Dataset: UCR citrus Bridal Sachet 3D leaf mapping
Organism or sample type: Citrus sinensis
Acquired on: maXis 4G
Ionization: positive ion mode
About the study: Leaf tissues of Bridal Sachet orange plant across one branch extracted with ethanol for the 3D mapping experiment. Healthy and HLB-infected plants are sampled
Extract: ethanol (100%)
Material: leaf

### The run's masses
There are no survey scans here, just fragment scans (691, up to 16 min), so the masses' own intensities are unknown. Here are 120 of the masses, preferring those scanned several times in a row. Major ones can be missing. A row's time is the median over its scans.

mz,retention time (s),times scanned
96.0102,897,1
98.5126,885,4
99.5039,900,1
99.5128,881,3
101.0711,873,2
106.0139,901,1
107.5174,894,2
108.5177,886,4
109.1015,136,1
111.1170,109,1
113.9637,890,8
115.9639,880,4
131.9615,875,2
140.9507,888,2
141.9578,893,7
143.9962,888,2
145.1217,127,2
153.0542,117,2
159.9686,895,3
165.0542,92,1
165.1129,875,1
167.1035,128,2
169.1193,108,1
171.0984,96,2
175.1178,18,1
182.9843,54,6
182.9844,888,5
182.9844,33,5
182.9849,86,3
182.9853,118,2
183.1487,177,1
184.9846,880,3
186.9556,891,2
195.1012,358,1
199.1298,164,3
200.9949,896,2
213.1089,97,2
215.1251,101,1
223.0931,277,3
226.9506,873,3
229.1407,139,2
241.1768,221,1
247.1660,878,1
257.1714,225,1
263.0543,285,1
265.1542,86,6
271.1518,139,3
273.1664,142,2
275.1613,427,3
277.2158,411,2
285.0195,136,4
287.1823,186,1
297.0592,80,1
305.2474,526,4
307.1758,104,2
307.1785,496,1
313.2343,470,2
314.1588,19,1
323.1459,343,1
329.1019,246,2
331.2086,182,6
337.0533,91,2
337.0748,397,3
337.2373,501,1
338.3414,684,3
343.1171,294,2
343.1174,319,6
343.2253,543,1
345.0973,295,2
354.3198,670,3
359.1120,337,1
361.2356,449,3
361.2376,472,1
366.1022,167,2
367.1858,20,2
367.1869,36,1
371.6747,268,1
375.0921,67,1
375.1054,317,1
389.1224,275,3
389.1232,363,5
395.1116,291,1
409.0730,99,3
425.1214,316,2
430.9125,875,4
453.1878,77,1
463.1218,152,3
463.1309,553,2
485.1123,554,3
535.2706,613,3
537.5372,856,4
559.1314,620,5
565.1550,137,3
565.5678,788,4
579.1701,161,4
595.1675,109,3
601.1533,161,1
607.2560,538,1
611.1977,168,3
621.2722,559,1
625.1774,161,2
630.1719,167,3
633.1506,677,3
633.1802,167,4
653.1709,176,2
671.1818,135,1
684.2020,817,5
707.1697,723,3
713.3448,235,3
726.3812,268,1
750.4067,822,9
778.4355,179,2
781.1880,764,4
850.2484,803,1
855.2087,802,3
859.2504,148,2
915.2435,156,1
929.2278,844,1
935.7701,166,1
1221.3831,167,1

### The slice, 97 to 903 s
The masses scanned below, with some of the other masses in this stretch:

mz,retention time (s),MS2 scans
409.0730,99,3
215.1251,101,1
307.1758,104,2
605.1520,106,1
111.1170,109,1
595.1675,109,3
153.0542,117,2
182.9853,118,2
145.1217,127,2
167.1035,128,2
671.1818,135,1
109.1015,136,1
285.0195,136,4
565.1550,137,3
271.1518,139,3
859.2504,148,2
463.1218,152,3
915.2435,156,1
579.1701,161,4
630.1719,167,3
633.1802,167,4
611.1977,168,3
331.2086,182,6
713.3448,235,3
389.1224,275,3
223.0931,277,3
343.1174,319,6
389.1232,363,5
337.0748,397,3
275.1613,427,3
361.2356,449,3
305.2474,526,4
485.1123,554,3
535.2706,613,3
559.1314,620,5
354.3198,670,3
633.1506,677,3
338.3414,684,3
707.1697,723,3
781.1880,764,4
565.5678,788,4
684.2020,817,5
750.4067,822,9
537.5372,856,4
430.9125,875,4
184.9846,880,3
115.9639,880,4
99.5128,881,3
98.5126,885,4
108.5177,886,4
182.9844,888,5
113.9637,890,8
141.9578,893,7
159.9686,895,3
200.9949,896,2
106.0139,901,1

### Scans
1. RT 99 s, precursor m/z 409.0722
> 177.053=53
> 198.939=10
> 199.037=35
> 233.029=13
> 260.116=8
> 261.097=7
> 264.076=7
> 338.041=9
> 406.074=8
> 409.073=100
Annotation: Likely O-Feruloylgalactaric acid, COc1cc(C=CC(=O)OC(C(=O)O)C(O)C(O)C(O)C(=O)O)ccc1O (C16H18O11, [M+Na]+). Estimated probability 0.80. Class: Organooxygen compounds. This scan alone may not settle the call.
Candidates for C16H18O11 [M+Na]+, with the chance of each: O-Feruloylgalactaric acid, COc1cc(C=CC(=O)OC(C(=O)O)C(O)C(O)C(O)C(=O)O)ccc1O: 0.80; something else: 0.20

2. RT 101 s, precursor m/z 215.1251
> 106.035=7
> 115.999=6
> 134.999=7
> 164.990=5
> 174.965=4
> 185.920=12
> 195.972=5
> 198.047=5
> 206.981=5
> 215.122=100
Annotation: Ion formula C9H20NaO4+; adduct and structure open. This ion alone may not settle the call.

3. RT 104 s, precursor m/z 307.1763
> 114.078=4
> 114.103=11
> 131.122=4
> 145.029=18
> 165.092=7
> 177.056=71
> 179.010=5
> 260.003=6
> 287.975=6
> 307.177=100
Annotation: Tentatively Feruloyl agmatine, COc1cc(C=CC(=O)NCCCCNC(=N)N)ccc1O or a related isomer (C15H22N4O3, [M+H]+). This scan alone may not settle the call. Estimated probability 0.54.
Candidates for C15H22N4O3 [M+H]+, with the chance of each: Feruloyl agmatine, COc1cc(C=CC(=O)NCCCCNC(=N)N)ccc1O: 0.37; something else: 0.63

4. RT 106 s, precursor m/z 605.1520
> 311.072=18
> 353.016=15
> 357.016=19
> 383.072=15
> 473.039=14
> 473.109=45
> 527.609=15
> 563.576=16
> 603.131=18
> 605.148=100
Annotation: Losses from the precursor: C5H8O4 to 473.109. Tentative composition C26H30NaO15+. This scan alone may not settle the call. Estimated probability 0.76.

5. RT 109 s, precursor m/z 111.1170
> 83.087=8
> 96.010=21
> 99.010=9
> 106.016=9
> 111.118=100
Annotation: Tentative composition C8H15+. This scan alone may not settle the call.

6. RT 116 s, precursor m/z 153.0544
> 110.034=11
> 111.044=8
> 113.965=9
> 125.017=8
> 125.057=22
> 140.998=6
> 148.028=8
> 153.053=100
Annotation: Losses from the precursor: C2H2O to 111.044. Likely formula C8H8O3 ([M+H]+, ion C8H9O3+).

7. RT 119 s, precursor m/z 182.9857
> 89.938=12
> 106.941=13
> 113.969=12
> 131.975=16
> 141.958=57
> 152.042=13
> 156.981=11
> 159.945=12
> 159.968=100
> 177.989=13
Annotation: Likely inorganic or metal-containing ion. This scan alone may not settle the call. Estimated probability 0.78.

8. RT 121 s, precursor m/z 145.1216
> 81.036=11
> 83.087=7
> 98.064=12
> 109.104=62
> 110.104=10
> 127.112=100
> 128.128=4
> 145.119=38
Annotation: Likely formula C8H16O2 ([M+H]+, ion C8H17O2+). This scan alone may not settle the call. Estimated probability 0.91.

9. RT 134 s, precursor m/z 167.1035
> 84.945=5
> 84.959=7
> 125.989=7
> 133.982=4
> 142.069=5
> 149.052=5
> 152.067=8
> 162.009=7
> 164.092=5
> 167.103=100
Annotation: This mass peaks at the same time as that of scan 8, and together they fit one molecule, C8H16O2, as [M+H]+ there and [M+Na]+ here. That would make the ion C8H16NaO2+.

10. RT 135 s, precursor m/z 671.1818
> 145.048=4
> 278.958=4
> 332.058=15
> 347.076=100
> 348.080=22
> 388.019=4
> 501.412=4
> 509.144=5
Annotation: Losses from the precursor: C12H20O10 to 347.076. Assigned ions: 347.076 C17H15O8+, 145.048 C6H9O4+. Likely formula C29H34O18 ([M+H]+, ion C29H35O18+). Estimated probability 0.93.
Candidates for C29H34O18 [M+H]+, with the chance of each: COc1cc(-c2oc3cc(O)c(OC)c(O)c3c(=O)c2OC2OC(COC3OC(CO)C(O)C(O)C3O)C(O)C(O)C2O)ccc1O: 0.08; Limocitrin 3-O-sophoroside, COc1cc(-c2oc3c(OC)c(O)cc(O)c3c(=O)c2OC2OC(CO)C(O)C(O)C2OC2OC(CO)C(O)C(O)C2O)ccc1O: 0.03; COc1cc(-c2oc3c(OC)c(O)cc(O)c3c(=O)c2OC2OC(COC3OC(CO)C(O)C(O)C3O)C(O)C(O)C2O)ccc1O (in silico): 0.03; something else: 0.86

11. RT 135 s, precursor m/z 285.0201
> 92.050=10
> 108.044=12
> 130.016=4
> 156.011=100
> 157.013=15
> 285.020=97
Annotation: Fragments: 156.011 C6H6NO2S+, 108.044 C6H6NO+, 92.050 C6H6N+. Likely Sulfachloropyridazine, Nc1ccc(S(=O)(=O)Nc2ccc(Cl)nn2)cc1 (C10H9ClN4O2S, [M+H]+). Estimated probability 0.88. Class: Benzene and substituted derivatives.
Candidates for C10H9ClN4O2S [M+H]+, with the chance of each: Sulfachloropyridazine, Nc1ccc(S(=O)(=O)Nc2ccc(Cl)nn2)cc1: 0.88; Sulfaclozine, Nc1ccc(S(=O)(=O)Nc2cncc(Cl)n2)cc1: 0.04; something else: 0.08

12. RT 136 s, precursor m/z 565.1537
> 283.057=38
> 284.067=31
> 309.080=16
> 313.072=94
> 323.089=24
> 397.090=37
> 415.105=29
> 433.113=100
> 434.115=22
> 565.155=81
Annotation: Losses from the precursor: C5H8O4 to 433.113. Peaks explained: 433.113 C21H21O10+, 313.072 C17H13O6+. Likely formula C26H28O14 ([M+H]+, ion C26H29O14+). Estimated probability 0.95.
Candidates for C26H28O14 [M+H]+, with the chance of each: Isovitexin 2''-O-arabinoside, O=c1cc(-c2ccc(O)cc2)oc2cc(O)c(C3OC(CO)C(O)C(O)C3OC3OCC(O)C(O)C3O)c(O)c12: 0.10; O=c1cc(-c2ccc(O)cc2)oc2c(C3OC(CO)C(O)C(O)C3OC3OCC(O)C(O)C3O)c(O)cc(O)c12: 0.06; O=c1cc(-c2ccc(O)cc2)oc2c(C3OC(CO)C(O)C(O)C3OC3OC(CO)C(O)C3O)c(O)cc(O)c12: 0.04; something else: 0.80

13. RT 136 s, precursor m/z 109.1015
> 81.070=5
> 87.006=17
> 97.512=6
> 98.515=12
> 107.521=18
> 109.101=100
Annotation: Losses from the precursor: C2H4 to 81.070. Tentative composition C8H13+. This scan alone may not settle the call.

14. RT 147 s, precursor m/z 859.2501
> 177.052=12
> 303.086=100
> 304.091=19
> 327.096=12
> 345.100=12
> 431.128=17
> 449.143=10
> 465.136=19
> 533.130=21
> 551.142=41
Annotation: Likely formula C37H46O23 ([M+H]+, ion C37H47O23+). Estimated probability 0.87. Class: Flavonoids.

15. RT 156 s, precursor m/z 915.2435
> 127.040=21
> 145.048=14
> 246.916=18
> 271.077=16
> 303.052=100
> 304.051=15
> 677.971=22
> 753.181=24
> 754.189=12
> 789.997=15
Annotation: Tentative composition C39H47O25+. Estimated probability 0.59.

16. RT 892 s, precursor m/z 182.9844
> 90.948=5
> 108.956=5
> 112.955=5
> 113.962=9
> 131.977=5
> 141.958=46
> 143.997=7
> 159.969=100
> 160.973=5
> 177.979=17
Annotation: Likely inorganic or metal-containing ion. Estimated probability 0.80.

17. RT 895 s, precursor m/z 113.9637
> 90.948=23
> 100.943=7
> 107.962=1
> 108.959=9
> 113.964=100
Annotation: Likely inorganic or metal-containing ion. Estimated probability 0.80.

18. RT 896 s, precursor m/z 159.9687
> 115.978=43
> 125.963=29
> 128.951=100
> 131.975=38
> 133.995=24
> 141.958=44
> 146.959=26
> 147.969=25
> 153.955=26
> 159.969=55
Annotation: Likely inorganic or metal-containing ion. Estimated probability 0.80.

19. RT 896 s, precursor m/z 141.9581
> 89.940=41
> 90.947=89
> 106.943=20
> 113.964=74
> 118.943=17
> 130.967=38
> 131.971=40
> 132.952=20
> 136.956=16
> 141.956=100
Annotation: Likely inorganic or metal-containing ion. Estimated probability 0.80.

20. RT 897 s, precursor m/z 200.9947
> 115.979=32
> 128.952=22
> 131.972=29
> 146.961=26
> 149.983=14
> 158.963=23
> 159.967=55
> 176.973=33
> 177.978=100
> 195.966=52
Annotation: Likely inorganic or metal-containing ion. Estimated probability 0.80.

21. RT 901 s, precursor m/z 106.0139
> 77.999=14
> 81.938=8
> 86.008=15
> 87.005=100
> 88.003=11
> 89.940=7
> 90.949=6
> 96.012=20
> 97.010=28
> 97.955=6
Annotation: Losses from the precursor: H2O to 88.003, HF to 86.008. No formula scored well. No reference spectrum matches.

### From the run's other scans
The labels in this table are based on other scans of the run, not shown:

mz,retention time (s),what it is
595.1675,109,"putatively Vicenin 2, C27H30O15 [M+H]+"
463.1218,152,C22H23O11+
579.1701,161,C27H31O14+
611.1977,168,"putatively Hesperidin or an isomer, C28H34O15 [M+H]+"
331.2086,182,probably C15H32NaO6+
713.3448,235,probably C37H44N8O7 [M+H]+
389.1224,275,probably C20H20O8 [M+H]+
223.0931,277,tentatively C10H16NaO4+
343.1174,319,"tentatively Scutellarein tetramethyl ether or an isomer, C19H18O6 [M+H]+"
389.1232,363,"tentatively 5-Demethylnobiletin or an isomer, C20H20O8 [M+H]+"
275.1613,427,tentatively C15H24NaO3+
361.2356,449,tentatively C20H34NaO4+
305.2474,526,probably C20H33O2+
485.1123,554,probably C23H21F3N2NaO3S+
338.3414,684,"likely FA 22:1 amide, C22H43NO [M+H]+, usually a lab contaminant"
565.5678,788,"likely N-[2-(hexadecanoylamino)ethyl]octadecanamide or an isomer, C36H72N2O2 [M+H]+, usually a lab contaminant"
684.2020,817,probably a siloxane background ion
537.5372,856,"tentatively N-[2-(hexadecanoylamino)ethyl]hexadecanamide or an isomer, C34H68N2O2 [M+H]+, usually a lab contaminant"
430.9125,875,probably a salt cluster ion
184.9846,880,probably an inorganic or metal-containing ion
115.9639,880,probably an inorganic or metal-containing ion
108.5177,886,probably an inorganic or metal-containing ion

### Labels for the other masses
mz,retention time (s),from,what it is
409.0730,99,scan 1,"likely O-Feruloylgalactaric acid, C16H18O11 [M+Na]+"
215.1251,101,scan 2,probably C9H20NaO4+
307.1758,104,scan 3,"tentatively Feruloyl agmatine or an isomer, C15H22N4O3 [M+H]+"
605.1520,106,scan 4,tentatively C26H30NaO15+
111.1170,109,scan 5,tentatively C8H15+
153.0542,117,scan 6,probably C8H8O3 [M+H]+
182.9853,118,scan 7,probably an inorganic or metal-containing ion
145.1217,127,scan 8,probably C8H16O2 [M+H]+
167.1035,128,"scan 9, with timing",probably [M+Na]+ of the molecule that gives 145.1217 (C8H16O2)
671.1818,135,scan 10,probably C29H34O18 [M+H]+
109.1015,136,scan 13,tentatively C8H13+
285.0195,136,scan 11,"likely Sulfachloropyridazine, C10H9ClN4O2S [M+H]+, often an added standard"
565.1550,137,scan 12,probably C26H28O14 [M+H]+
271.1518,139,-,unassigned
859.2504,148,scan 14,probably C37H46O23 [M+H]+
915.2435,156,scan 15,tentatively C39H47O25+
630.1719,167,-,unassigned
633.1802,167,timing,probably [M+Na]+ of the molecule that gives 611.1977 (putatively Hesperidin or an isomer)
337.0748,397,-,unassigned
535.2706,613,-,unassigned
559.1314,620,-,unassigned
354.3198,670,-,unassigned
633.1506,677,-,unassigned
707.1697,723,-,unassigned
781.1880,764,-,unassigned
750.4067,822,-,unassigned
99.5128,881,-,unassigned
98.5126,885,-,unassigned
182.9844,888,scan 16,probably an inorganic or metal-containing ion
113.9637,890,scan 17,probably an inorganic or metal-containing ion
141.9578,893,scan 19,probably an inorganic or metal-containing ion
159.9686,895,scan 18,probably an inorganic or metal-containing ion
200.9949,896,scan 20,probably an inorganic or metal-containing ion
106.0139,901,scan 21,unassigned

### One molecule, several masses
- At 127 s, 2 masses probably come from one molecule, C8H16O2: 145.1217 [M+H]+ and 167.1035 [M+Na]+.
- At 168 s, 2 masses probably come from one molecule, putatively Hesperidin or an isomer (C28H34O15): 611.1977 [M+H]+ and 633.1802 [M+Na]+.